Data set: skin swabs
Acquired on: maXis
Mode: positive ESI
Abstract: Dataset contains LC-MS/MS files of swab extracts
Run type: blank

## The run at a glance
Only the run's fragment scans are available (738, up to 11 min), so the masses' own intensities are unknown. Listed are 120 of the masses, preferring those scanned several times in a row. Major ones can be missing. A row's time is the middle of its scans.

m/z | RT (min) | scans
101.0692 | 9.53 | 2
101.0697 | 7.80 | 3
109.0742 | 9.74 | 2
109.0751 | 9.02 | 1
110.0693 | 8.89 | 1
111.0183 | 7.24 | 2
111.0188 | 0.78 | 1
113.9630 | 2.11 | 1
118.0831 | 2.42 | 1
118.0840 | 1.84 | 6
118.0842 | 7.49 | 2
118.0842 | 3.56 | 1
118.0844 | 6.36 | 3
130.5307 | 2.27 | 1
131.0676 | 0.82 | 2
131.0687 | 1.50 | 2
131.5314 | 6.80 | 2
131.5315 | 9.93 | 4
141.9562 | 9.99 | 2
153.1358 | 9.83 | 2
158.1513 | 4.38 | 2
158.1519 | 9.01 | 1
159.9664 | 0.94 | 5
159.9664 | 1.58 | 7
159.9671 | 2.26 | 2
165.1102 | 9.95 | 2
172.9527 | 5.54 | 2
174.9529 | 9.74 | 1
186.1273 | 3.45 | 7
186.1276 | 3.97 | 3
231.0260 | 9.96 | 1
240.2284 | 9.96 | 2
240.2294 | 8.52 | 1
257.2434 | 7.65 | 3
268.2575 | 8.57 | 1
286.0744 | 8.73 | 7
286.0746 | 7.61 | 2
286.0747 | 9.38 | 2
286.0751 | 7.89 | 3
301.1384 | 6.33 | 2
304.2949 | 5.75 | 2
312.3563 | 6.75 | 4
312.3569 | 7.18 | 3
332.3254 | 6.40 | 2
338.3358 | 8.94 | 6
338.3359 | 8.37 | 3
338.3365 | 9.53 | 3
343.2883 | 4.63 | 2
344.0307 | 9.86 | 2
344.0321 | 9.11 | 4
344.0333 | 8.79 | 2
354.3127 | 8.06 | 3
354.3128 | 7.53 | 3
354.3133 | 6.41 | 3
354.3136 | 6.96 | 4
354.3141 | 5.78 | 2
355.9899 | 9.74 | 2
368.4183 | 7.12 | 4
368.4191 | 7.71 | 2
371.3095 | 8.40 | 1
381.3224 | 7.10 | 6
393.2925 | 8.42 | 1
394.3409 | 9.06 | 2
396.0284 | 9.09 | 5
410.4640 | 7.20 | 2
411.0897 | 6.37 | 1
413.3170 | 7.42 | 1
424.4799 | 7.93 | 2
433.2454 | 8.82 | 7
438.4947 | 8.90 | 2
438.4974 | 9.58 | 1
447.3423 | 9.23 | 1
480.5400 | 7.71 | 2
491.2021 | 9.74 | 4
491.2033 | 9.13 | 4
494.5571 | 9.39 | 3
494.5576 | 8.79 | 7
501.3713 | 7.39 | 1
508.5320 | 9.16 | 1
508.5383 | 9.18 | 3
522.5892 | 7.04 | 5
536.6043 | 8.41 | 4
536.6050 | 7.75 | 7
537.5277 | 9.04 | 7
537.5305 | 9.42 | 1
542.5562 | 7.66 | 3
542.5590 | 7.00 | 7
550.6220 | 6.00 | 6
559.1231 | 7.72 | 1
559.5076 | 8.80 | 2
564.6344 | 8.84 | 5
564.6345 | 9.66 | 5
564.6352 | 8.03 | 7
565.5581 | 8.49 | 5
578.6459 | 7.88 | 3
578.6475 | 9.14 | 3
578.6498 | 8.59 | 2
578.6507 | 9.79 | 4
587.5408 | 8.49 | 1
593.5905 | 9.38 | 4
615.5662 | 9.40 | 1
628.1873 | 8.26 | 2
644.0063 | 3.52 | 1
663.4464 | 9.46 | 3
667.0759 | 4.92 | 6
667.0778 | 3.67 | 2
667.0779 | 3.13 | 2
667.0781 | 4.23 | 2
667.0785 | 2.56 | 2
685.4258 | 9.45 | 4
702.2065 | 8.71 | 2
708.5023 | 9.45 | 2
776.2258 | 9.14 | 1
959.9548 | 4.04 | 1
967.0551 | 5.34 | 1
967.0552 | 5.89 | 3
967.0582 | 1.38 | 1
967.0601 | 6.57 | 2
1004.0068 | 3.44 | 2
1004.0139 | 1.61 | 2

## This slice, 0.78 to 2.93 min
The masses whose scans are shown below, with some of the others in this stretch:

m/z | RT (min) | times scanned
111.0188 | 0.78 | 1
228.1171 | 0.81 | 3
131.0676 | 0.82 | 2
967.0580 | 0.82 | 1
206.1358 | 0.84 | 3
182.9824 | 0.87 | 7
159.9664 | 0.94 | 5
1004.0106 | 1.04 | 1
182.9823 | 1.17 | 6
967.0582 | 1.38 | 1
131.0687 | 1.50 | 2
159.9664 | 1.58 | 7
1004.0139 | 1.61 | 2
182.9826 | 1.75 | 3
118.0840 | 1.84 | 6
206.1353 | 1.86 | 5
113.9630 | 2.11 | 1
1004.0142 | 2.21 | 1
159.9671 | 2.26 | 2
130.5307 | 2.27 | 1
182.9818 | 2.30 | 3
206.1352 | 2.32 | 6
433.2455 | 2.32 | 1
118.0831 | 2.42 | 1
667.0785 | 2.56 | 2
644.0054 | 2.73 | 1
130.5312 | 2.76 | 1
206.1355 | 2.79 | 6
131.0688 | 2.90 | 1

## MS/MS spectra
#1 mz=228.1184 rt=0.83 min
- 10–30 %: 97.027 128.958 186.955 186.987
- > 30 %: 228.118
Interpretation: Tentative composition C9H19NNaO4+. This ion alone may not settle the call.

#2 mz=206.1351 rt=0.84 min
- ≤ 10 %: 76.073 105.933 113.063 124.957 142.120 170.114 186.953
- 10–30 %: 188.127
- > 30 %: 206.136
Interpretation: Precursor loses 2 H2O to 170.114, CH2O2 + H2O to 142.120. No confident formula. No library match.

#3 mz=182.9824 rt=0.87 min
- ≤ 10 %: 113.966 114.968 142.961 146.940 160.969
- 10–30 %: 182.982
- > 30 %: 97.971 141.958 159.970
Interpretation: Likely inorganic or metal-containing ion. Confidence 0.80.

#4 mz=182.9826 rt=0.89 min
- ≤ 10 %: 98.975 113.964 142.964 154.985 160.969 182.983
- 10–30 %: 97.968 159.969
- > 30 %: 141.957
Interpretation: Likely inorganic or metal-containing ion. Confidence 0.80.

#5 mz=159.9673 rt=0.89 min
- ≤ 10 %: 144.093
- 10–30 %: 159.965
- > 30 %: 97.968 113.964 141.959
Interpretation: Tentative composition C4H2NO4S+. Confidence 0.82.
Peaks: 141.959 C4NO3S+ (H2O lost); 113.964 C3NO2S+ (CH2O2 lost); 97.968 C3NOS+ (CH2O3 lost)

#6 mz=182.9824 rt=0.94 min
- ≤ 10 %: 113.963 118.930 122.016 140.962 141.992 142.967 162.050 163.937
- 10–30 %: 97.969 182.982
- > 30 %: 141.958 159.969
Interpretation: Likely inorganic or metal-containing ion. Confidence 0.80.

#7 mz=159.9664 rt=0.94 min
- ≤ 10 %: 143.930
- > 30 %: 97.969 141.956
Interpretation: Likely inorganic or metal-containing ion. This scan alone may not settle the call. Confidence 0.60.

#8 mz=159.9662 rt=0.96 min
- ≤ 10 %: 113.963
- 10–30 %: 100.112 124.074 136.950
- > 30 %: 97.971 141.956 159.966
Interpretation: Likely inorganic or metal-containing ion. This scan alone may not settle the call. Confidence 0.75.

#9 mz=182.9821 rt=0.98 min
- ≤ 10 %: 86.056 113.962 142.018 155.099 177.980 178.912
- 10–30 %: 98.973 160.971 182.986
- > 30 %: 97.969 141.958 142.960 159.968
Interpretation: Likely inorganic or metal-containing ion. Confidence 0.80.

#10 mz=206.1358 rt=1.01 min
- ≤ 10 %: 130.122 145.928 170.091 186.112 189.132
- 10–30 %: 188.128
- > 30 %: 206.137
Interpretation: Likely Dexpanthenol, CC(C)(CO)C(O)C(=O)NCCCO (C9H19NO4, [M+H]+). This scan alone may not settle the call. Confidence 0.80.
Peaks: 206.137 C9H20NO4+ precursor; 188.128 C9H18NO3+ (H2O lost); 130.122 C7H16NO+ (C2H4O3 lost)
Chance of each structure for C9H19NO4 [M+H]+: Dexpanthenol, CC(C)(CO)C(O)C(=O)NCCCO: 0.80; something else: 0.20

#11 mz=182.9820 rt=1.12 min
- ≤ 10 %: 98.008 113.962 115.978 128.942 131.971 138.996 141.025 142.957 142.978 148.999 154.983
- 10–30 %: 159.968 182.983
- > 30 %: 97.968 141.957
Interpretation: Likely inorganic or metal-containing ion. Confidence 0.80.

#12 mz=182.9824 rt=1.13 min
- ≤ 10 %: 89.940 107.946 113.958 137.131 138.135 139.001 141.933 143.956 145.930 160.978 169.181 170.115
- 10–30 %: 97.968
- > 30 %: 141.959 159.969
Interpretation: Likely inorganic or metal-containing ion. This scan alone may not settle the call. Confidence 0.62.

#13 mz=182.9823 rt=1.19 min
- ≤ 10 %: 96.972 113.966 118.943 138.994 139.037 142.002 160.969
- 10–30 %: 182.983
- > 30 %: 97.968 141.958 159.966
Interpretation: Likely inorganic or metal-containing ion. Confidence 0.80.

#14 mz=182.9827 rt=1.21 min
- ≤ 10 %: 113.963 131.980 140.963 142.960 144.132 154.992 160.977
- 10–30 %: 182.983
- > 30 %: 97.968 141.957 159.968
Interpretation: Likely inorganic or metal-containing ion. Confidence 0.80.

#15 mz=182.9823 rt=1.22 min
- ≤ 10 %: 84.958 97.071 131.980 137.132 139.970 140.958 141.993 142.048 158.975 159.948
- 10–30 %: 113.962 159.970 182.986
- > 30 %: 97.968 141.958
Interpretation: Likely inorganic or metal-containing ion. Confidence 0.80.

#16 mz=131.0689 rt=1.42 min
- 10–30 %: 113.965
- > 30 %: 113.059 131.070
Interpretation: Ion C6H11O3+, likely [M+H]+ of C6H10O3; structure open. Confidence 0.84.
Peaks: 131.070 C6H11O3+ precursor; 113.059 C6H9O2+ (H2O lost)

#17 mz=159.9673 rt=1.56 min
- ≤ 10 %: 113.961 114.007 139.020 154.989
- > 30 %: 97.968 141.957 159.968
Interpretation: Likely inorganic or metal-containing ion. This scan alone may not settle the call. Confidence 0.78.

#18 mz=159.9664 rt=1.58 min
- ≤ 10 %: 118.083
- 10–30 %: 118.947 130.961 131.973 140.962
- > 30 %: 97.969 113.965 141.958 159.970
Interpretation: Likely inorganic or metal-containing ion. Confidence 0.80.

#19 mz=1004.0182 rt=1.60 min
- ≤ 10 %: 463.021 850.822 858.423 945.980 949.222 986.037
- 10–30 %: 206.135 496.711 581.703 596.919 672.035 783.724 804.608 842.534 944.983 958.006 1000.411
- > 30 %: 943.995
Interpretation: Precursor loses CH2O2 to 958.006, C2H4O2 to 943.995. No confident formula. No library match.

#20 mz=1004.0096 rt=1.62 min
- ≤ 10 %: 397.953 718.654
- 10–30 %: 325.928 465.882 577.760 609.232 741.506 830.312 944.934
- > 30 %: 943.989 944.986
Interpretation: Precursor loses C3H9N to 944.934, C2H4O2 to 943.989. No confident formula. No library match.

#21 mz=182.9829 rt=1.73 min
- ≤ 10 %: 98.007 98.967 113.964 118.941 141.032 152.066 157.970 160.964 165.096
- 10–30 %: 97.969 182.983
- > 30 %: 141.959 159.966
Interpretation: Likely inorganic or metal-containing ion. Confidence 0.80.

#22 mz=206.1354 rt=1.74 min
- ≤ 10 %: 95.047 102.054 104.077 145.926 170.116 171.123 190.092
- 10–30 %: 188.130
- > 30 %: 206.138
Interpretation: Precursor loses 2 H2O to 170.116. No confident formula. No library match.

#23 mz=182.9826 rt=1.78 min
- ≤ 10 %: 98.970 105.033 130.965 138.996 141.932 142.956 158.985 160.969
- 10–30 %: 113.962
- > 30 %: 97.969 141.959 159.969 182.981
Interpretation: Likely inorganic or metal-containing ion. Confidence 0.80.

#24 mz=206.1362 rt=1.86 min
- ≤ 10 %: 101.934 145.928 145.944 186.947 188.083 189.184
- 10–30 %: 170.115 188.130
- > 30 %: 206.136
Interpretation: Tentative composition C9H20NO4+. This scan alone may not settle the call.

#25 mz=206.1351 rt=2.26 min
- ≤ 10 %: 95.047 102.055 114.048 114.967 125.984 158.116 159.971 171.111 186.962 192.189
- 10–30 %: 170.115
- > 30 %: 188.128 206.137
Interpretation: Precursor loses 2 H2O to 170.115. No confident formula. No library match.

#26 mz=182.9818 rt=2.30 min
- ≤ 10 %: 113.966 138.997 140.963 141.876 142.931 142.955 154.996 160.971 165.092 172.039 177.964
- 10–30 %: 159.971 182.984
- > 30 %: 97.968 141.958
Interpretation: Likely inorganic or metal-containing ion. Confidence 0.80.

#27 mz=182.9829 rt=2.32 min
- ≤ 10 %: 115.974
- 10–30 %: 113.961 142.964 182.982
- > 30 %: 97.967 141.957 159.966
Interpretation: Likely inorganic or metal-containing ion. Confidence 0.80.

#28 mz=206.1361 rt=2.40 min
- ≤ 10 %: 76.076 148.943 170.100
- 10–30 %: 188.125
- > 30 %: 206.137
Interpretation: Ion formula C9H20NO4+; adduct and structure open. This scan alone may not settle the call.

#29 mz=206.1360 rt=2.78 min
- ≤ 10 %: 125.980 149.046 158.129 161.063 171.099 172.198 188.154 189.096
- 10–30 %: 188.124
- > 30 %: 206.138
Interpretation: Ion formula C9H20NO4+; adduct and structure open. This scan alone may not settle the call.

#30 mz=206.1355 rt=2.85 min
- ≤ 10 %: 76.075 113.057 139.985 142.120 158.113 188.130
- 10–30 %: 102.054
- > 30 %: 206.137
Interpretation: Precursor loses CH2O2 + H2O to 142.120. No confident formula. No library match.

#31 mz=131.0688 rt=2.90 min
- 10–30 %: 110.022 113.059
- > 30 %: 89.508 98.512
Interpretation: Tentative composition C6H11O3+. This ion alone may not settle the call. Much of the strong signal is not assigned to this ion.

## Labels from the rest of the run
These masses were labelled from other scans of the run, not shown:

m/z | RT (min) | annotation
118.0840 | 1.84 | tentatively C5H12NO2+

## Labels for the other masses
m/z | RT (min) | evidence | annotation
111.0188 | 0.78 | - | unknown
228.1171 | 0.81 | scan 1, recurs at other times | tentatively C9H19NNaO4+ (perhaps background, or a peak's tail)
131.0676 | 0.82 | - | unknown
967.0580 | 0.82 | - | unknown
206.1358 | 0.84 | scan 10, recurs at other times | likely Dexpanthenol, C9H19NO4 [M+H]+ (perhaps background, or a peak's tail)
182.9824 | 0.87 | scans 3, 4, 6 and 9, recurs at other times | probably an inorganic or metal-containing ion (perhaps background, or a peak's tail)
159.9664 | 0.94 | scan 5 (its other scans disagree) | tentatively C4H2NO4S+
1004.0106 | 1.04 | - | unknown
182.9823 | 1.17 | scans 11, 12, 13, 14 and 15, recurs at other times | probably an inorganic or metal-containing ion (perhaps background, or a peak's tail)
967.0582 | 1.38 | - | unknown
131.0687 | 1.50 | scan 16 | probably C6H10O3 [M+H]+
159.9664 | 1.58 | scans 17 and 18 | probably an inorganic or metal-containing ion
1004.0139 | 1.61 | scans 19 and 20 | unknown
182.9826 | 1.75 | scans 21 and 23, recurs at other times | probably an inorganic or metal-containing ion (perhaps background, or a peak's tail)
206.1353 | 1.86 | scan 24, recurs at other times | tentatively C9H20NO4+ (perhaps background, or a peak's tail)
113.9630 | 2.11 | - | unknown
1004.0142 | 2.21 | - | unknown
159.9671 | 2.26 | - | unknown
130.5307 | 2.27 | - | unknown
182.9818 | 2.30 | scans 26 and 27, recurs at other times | probably an inorganic or metal-containing ion (perhaps background, or a peak's tail)
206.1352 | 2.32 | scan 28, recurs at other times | probably C9H20NO4+ (perhaps background, or a peak's tail)
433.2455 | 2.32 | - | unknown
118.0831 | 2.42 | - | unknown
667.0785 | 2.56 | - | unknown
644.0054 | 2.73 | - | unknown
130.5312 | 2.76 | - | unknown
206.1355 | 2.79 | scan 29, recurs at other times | probably C9H20NO4+ (perhaps background, or a peak's tail)
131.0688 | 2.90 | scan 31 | tentatively C6H11O3+ (the spectrum may be mixed)